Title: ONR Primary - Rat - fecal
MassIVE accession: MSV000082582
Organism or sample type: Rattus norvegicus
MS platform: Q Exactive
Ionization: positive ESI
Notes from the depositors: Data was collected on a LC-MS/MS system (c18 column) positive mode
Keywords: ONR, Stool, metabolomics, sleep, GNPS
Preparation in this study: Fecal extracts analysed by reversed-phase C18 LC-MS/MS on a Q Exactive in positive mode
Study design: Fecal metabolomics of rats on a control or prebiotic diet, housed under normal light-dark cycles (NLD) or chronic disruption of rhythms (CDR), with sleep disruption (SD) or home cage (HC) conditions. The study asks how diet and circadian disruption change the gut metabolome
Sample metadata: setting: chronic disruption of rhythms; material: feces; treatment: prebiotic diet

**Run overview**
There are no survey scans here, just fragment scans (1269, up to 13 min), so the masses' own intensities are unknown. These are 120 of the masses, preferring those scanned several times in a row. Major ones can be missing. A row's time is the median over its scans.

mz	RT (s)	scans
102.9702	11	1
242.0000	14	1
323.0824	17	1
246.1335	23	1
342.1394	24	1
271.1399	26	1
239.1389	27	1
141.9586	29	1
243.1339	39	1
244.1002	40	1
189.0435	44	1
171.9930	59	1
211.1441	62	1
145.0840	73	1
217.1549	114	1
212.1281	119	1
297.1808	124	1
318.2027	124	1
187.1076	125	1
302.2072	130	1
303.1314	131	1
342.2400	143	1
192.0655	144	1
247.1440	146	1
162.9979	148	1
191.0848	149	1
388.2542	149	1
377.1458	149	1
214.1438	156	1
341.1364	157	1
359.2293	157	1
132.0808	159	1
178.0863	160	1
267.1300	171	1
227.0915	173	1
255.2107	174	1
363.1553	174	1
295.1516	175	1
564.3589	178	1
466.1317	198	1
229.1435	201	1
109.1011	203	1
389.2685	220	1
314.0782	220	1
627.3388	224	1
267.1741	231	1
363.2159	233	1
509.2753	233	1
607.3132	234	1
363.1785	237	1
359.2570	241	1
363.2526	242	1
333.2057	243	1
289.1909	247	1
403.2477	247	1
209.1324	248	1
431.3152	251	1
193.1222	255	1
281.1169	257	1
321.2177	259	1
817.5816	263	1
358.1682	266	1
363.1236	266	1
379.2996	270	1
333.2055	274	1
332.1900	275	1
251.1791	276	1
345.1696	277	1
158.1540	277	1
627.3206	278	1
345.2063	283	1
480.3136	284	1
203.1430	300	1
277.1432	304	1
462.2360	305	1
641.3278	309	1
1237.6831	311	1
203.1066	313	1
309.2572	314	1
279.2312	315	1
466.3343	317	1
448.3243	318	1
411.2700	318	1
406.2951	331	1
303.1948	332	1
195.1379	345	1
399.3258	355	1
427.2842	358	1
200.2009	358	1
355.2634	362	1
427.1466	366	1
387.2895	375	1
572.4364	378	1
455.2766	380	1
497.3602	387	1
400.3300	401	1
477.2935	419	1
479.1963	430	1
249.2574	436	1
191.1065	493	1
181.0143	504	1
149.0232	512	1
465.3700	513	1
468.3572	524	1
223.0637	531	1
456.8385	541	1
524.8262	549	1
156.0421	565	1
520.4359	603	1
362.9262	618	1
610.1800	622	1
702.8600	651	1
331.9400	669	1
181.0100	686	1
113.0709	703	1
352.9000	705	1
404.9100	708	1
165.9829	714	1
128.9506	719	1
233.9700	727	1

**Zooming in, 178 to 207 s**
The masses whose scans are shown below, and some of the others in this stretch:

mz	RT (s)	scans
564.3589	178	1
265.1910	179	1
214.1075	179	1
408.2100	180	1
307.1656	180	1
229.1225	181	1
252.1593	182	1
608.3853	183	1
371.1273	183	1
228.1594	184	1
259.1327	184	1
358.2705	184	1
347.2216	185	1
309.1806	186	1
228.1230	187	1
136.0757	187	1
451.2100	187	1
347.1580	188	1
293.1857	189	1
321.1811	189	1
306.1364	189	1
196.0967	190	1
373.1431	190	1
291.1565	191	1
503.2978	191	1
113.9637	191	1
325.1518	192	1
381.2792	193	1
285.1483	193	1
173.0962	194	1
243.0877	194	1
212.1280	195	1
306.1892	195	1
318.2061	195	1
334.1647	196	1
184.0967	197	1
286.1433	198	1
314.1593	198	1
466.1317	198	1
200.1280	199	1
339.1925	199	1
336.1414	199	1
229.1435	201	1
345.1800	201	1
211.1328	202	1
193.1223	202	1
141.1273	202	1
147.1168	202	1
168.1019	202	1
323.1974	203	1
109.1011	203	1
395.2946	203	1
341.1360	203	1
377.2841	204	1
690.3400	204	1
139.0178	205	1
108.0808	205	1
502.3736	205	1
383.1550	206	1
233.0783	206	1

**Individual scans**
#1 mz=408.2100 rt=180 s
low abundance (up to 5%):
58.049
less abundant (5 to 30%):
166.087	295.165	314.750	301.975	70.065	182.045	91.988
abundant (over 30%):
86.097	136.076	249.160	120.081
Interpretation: Small ions: 136.076 C8H10NO+, 120.081 C8H10N+, 86.097 C5H12N+, 70.065 C4H8N+. Possible markers: 136.076 (tyrosine immonium), 120.081 (phenylalanine immonium), 86.097 (leucine or isoleucine immonium). Tentative formulas, best first: C18H31N3NaO6+, score 0.22. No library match.

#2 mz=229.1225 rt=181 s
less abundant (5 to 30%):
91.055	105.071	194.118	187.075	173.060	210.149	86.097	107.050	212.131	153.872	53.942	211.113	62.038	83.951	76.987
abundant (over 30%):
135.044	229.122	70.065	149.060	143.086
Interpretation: Losses from the precursor: C3H6 to 187.075, C4H8 to 173.060. Small ions: 143.086 C11H11+, 107.050 C7H7O+, 105.071 C8H9+, 91.055 C7H7+, 86.097 C5H12N+, 70.065 C4H8N+. Possible markers: 70.065 (proline immonium). No formula scored well. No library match.

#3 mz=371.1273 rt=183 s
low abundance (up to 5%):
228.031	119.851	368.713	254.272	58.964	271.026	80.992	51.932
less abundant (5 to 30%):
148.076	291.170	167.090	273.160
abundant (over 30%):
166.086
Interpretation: Losses from the precursor: SO3 to 291.170. Tentative formulas, best first: C16H23N2O6S+, score 0.29. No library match.

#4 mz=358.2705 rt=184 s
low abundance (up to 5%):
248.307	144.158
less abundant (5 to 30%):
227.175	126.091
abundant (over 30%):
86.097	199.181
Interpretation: C18H36N3O4+; most likely C18H35N3O4 as [M+H]+. No structure assigned.
Candidates for C18H35N3O4 [M+H]+, with the chance of each:
  0.15 Leu-leu-leu, CC(C)CC(N)C(=O)NC(CC(C)C)C(=O)NC(CC(C)C)C(=O)O
  0.04 Ile-Ile-Ile, CCC(C)C(N)C(=O)NC(C(=O)NC(C(=O)O)C(C)CC)C(C)CC
  0.81 not listed
Peak assignments:
  86.097: C5H12N+
  126.091: C7H12NO+
  199.181: C11H23N2O+
  227.175: C12H23N2O2+

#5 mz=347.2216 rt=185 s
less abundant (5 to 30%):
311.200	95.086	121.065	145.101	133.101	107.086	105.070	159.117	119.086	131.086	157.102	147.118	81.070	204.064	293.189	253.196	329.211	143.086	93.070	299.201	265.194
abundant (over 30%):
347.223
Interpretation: C21H31O4+; most likely C21H30O4 as [M+H]+. No structure assigned.
Peak assignments:
  81.070: C6H9+
  93.070: C7H9+
  95.086: C7H11+
  105.070: C8H9+
  107.086: C8H11+
  119.086: C9H11+
  121.065: C8H9O+
  131.086: C10H11+
  133.101: C10H13+
  143.086: C11H11+
  145.101: C11H13+
  147.118: C11H15+
  157.102: C12H13+
  159.117: C12H15+
  253.196: C19H25+
  299.201: C20H27O2+
  311.200: C21H27O2+
  329.211: C21H29O3+
  347.223: C21H31O4+ precursor

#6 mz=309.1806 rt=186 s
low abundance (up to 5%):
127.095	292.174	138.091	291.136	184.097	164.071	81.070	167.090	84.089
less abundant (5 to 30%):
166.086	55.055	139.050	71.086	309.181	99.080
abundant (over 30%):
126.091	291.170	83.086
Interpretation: Best ion formula, uncertain: C16H25N2O4+. This ion alone may not settle the call.
Peak assignments:
  55.055: C4H7+
  71.086: C5H11+
  83.086: C6H11+
  99.080: C6H11O+
  126.091: C7H12NO+
  139.050: C6H7N2O2+
  166.086: C9H12NO2+
  291.170: C16H23N2O3+
  309.181: C16H25N2O4+ precursor

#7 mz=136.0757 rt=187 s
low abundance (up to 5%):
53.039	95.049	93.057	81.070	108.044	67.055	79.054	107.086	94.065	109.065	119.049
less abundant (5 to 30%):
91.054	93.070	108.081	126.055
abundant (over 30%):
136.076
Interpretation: Ion formula C8H10NO+; adduct and structure open.
Peak assignments:
  53.039: C4H5+
  67.055: C5H7+
  79.054: C6H7+
  81.070: C6H9+
  91.054: C7H7+
  93.070: C7H9+
  94.065: C6H8N+
  95.049: C6H7O+
  108.044: C6H6NO+
  108.081: C7H10N+
  109.065: C7H9O+
  119.049: C8H7O+
  136.076: C8H10NO+ precursor

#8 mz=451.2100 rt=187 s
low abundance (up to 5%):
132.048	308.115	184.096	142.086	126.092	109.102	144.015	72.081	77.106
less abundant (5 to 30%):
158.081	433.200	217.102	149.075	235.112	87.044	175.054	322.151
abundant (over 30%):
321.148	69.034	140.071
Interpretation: Losses from the precursor: H2O to 433.200. Small ions: 158.081 C7H12NO3+, 140.071 C7H10NO2+, 87.044 C4H7O2+, 69.034 C4H5O+. Tentative formulas, best first: C19H35N2O8S+, score 0.49. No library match.

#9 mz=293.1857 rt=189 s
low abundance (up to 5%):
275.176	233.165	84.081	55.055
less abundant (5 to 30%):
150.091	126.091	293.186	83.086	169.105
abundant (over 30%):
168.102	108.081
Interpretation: Ion formula C16H25N2O3+; adduct and structure open.
Peak assignments:
  83.086: C6H11+
  108.081: C7H10N+
  126.091: C7H12NO+
  150.091: C9H12NO+
  168.102: C9H14NO2+
  275.176: C16H23N2O2+
  293.186: C16H25N2O3+ precursor

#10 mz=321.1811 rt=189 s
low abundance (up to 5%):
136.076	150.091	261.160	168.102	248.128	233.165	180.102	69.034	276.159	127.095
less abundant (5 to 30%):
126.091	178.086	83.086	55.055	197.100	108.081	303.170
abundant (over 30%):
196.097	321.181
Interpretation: Best ion formula, uncertain: C17H25N2O4+.
Peak assignments:
  55.055: C4H7+
  83.086: C6H11+
  108.081: C7H10N+
  126.091: C7H12NO+
  136.076: C8H10NO+
  178.086: C10H12NO2+
  196.097: C10H14NO3+
  303.170: C17H23N2O3+
  321.181: C17H25N2O4+ precursor

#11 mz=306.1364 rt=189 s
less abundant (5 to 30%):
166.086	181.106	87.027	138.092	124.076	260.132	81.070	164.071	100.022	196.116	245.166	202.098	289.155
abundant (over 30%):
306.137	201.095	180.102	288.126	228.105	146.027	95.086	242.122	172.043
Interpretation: C13H24NO5S+; most likely C13H23NO5S as [M+H]+. No structure assigned. Class: Carboxylic acids and derivatives.
Peak assignments:
  81.070: C6H9+
  87.027: C4H7S+
  95.086: C7H11+
  100.022: C4H6NS+
  124.076: C7H10NO+
  138.092: C8H12NO+
  146.027: C5H8NO2S+
  164.071: C9H10NO2+
  166.086: C9H12NO2+
  172.043: C7H10NO2S+
  180.102: C10H14NO2+
  196.116: C11H18NS+
  201.095: C10H17O2S+
  228.105: C11H18NO2S+
  242.122: C12H20NO2S+
  260.132: C12H22NO3S+
  288.126: C13H22NO4S+
  306.137: C13H24NO5S+ precursor

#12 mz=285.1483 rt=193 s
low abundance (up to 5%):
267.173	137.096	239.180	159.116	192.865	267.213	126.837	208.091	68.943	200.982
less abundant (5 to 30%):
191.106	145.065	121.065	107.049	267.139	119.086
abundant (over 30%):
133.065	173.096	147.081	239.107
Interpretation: Ion formula C18H21O3+; adduct and structure open.
Peak assignments:
  107.049: C7H7O+
  119.086: C9H11+
  121.065: C8H9O+
  133.065: C9H9O+
  145.065: C10H9O+
  147.081: C10H11O+
  173.096: C12H13O+
  191.106: C12H15O2+
  239.107: C16H15O2+
  267.139: C18H19O2+

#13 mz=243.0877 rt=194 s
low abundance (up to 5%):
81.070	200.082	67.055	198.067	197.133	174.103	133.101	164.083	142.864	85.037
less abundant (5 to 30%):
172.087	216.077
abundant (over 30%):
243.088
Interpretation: [M+H]+ of C12H10N4O2: lumichrome, Cc1cc2nc3[nH]c(=O)[nH]c(=O)c3nc2cc1C. Class: Pteridines and derivatives.
Candidates for C12H10N4O2 [M+H]+, with the chance of each:
  0.93 lumichrome, Cc1cc2nc3[nH]c(=O)[nH]c(=O)c3nc2cc1C
  0.07 not listed
Peak assignments:
  67.055: C5H7+
  172.087: C10H10N3+
  198.067: C11H8N3O+
  200.082: C11H10N3O+
  216.077: C11H10N3O2+
  243.088: C12H11N4O2+ precursor

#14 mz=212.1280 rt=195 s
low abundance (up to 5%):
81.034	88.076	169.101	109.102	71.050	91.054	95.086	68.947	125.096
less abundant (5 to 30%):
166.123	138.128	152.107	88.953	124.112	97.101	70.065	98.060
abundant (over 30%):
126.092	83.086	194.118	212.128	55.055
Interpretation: Ion formula C11H18NO3+; adduct and structure open.
Peak assignments:
  55.055: C4H7+
  70.065: C4H8N+
  81.034: C5H5O+
  83.086: C6H11+
  88.076: C4H10NO+
  97.101: C7H13+
  98.060: C5H8NO+
  109.102: C8H13+
  124.112: C8H14N+
  126.092: C7H12NO+
  138.128: C9H16N+
  152.107: C9H14NO+
  166.123: C10H16NO+
  194.118: C11H16NO2+
  212.128: C11H18NO3+ precursor

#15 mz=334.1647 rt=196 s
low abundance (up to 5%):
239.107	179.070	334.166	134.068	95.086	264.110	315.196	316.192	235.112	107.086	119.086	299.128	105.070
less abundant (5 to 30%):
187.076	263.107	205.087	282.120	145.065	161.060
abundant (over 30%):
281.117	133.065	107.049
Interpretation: C18H24NO5+; most likely C18H20O5 as [M+NH4]+. No structure assigned.
Peak assignments:
  107.049: C7H7O+
  133.065: C9H9O+
  145.065: C10H9O+
  161.060: C10H9O2+
  187.076: C12H11O2+
  205.087: C12H13O3+
  239.107: C16H15O2+
  263.107: C18H15O2+
  281.117: C18H17O3+
  334.166: C18H24NO5+ precursor

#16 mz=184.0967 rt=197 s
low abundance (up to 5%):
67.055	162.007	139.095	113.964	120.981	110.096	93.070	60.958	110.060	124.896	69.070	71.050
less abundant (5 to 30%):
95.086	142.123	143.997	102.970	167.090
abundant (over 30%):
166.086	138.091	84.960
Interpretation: C9H14NO3+; most likely C9H13NO3 as [M+H]+. No structure assigned.
Peak assignments:
  67.055: C5H7+
  95.086: C7H11+
  138.091: C8H12NO+
  166.086: C9H12NO2+

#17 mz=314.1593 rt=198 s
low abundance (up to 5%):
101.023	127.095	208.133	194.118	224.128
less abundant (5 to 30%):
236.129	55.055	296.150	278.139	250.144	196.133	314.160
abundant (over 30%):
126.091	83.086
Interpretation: Ion formula C15H24NO6+; adduct and structure open. Class: Carboxylic acids and derivatives.
Peak assignments:
  55.055: C4H7+
  83.086: C6H11+
  126.091: C7H12NO+
  196.133: C11H18NO2+
  236.129: C13H18NO3+
  250.144: C14H20NO3+
  278.139: C15H20NO4+
  296.150: C15H22NO5+
  314.160: C15H24NO6+ precursor

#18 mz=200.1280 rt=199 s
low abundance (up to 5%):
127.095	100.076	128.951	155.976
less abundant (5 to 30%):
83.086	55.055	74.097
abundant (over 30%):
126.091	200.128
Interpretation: Ion formula C10H18NO3+; adduct and structure open.
Peak assignments:
  55.055: C4H7+
  74.097: C4H12N+
  83.086: C6H11+
  126.091: C7H12NO+
  200.128: C10H18NO3+ precursor

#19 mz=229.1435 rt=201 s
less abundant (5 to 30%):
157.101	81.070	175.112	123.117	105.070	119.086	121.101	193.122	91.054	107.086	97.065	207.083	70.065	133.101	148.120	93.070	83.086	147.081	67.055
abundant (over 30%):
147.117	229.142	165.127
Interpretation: C12H20O4, [M+H]+: FA 12:2;O2 or an isomer (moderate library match). The places of the oxygens and of any double bond are not determined.
Peak assignments:
  67.055: C5H7+
  81.070: C6H9+
  83.086: C6H11+
  91.054: C7H7+
  93.070: C7H9+
  97.065: C6H9O+
  105.070: C8H9+
  107.086: C8H11+
  119.086: C9H11+
  121.101: C9H13+
  123.117: C9H15+
  133.101: C10H13+
  147.117: C11H15+
  157.101: C12H13+
  165.127: C11H17O+
  175.112: C12H15O+
  193.122: C12H17O2+
  229.142: C12H21O4+ precursor

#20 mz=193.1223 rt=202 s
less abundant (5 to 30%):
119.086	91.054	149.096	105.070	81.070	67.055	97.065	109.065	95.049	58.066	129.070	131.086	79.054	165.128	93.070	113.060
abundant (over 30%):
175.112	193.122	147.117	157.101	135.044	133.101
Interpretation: Comes out with scan 19, and the two masses fit one molecule, C12H20O4, as [M+H]+ there and [M+H-2H2O]+ here. The ion is then C12H17O2+.
Peak assignments:
  67.055: C5H7+
  79.054: C6H7+
  81.070: C6H9+
  91.054: C7H7+
  93.070: C7H9+
  95.049: C6H7O+
  97.065: C6H9O+
  105.070: C8H9+
  109.065: C7H9O+
  113.060: C6H9O2+
  119.086: C9H11+
  129.070: C10H9+
  131.086: C10H11+
  133.101: C10H13+
  135.044: C8H7O2+
  147.117: C11H15+
  149.096: C10H13O+
  157.101: C12H13+
  165.128: C11H17O+
  175.112: C12H15O+
  193.122: C12H17O2+ precursor

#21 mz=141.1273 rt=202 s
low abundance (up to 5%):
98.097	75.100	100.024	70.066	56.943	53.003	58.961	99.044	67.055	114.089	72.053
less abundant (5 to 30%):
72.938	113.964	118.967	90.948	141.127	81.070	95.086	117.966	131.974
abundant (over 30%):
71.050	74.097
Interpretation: C9H17O+; most likely C9H16O as [M+H]+. No structure assigned. Class: Organooxygen compounds.
Candidates for C9H16O [M+H]+, with the chance of each:
  0.47 3-nonen-2-one, CCCCCC=CC(C)=O
  0.09 nona-1,3-dien-1-ol, CCCCCC=CC=CO
  0.07 6-methylocta-1,3-dien-1-ol, CCC(C)CC=CC=CO
  0.03 6-methyloct-3-en-2-one, CCC(C)CC=CC(C)=O
  0.34 not listed
Peak assignments:
  71.050: C4H7O+
  81.070: C6H9+
  95.086: C7H11+
  141.127: C9H17O+ precursor

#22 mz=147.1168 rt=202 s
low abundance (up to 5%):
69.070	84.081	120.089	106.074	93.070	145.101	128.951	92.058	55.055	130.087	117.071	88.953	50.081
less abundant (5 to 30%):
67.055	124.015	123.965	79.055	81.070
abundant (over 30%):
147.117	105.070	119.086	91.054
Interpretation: Ion formula C11H15+; adduct and structure open. Possibly formed in the source.
Peak assignments:
  67.055: C5H7+
  69.070: C5H9+
  79.055: C6H7+
  81.070: C6H9+
  91.054: C7H7+
  93.070: C7H9+
  105.070: C8H9+
  119.086: C9H11+
  147.117: C11H15+ precursor

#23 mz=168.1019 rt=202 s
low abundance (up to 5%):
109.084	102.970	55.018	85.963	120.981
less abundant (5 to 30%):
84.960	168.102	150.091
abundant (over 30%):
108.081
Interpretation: C9H14NO2+; most likely C9H13NO2 as [M+H]+. No structure assigned.
Peak assignments:
  108.081: C7H10N+
  150.091: C9H12NO+
  168.102: C9H14NO2+ precursor

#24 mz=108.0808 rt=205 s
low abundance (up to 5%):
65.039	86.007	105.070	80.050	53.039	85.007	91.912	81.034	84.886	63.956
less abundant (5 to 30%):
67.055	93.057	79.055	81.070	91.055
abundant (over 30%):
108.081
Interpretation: Ion formula C7H10N+; adduct and structure open.
Peak assignments:
  53.039: C4H5+
  65.039: C5H5+
  67.055: C5H7+
  79.055: C6H7+
  80.050: C5H6N+
  81.070: C6H9+
  91.055: C7H7+
  93.057: C6H7N+•
  108.081: C7H10N+ precursor

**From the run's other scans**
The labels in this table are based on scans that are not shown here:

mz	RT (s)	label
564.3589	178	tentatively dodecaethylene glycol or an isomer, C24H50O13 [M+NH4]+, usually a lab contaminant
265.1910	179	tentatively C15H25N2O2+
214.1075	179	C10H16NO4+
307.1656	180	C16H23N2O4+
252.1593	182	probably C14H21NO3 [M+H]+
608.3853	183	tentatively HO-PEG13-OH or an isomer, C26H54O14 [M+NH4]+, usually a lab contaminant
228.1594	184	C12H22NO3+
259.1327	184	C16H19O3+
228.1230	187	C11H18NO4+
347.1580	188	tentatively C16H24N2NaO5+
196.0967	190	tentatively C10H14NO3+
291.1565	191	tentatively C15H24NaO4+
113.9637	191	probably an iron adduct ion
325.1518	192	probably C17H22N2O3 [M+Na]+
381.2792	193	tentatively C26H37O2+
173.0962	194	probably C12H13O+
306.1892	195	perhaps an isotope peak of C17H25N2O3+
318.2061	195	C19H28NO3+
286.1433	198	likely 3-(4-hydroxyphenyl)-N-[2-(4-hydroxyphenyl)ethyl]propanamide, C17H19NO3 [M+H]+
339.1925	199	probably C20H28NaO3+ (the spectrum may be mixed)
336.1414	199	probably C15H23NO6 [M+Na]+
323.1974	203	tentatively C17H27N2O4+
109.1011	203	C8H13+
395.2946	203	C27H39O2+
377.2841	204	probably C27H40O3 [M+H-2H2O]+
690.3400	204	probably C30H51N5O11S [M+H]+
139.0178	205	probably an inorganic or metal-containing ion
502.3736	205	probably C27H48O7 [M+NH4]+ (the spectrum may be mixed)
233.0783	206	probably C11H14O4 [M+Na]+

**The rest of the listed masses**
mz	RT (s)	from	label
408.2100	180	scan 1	not assigned
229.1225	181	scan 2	not assigned
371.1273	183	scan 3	not assigned
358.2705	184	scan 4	probably C18H35N3O4 [M+H]+
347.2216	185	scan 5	probably C21H30O4 [M+H]+
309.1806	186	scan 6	tentatively C16H25N2O4+
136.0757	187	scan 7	C8H10NO+
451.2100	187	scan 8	not assigned
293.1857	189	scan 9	C16H25N2O3+
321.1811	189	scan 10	tentatively C17H25N2O4+
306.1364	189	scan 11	probably C13H23NO5S [M+H]+
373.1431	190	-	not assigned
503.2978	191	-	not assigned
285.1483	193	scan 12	C18H21O3+
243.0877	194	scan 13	lumichrome, C12H10N4O2 [M+H]+
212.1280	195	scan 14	C11H18NO3+
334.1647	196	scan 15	probably C18H20O5 [M+NH4]+
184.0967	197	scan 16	probably C9H13NO3 [M+H]+
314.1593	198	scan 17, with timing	probably [M+H]+ of the molecule that gives 336.1414 (C15H23NO6)
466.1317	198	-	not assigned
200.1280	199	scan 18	C10H18NO3+
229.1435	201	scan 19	tentatively FA 12:2;O2 or an isomer, C12H20O4 [M+H]+
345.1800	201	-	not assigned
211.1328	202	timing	probably [M+H-H2O]+ of the molecule that gives 229.1435 (tentatively FA 12:2;O2 or an isomer)
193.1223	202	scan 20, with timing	probably [M+H-2H2O]+ of the molecule that gives 229.1435 (tentatively FA 12:2;O2 or an isomer)
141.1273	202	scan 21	probably C9H16O [M+H]+
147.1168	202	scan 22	C11H15+
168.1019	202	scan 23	probably C9H13NO2 [M+H]+
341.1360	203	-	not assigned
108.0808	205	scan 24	C7H10N+
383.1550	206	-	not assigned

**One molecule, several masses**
- At 199 s, 2 masses probably come from one molecule, C15H23NO6: 336.1414 [M+Na]+ and 314.1593 [M+H]+.
- At 201 s, 3 masses probably come from one molecule, tentatively FA 12:2;O2 or an isomer (C12H20O4): 229.1435 [M+H]+, 211.1328 [M+H-H2O]+ and 193.1223 [M+H-2H2O]+.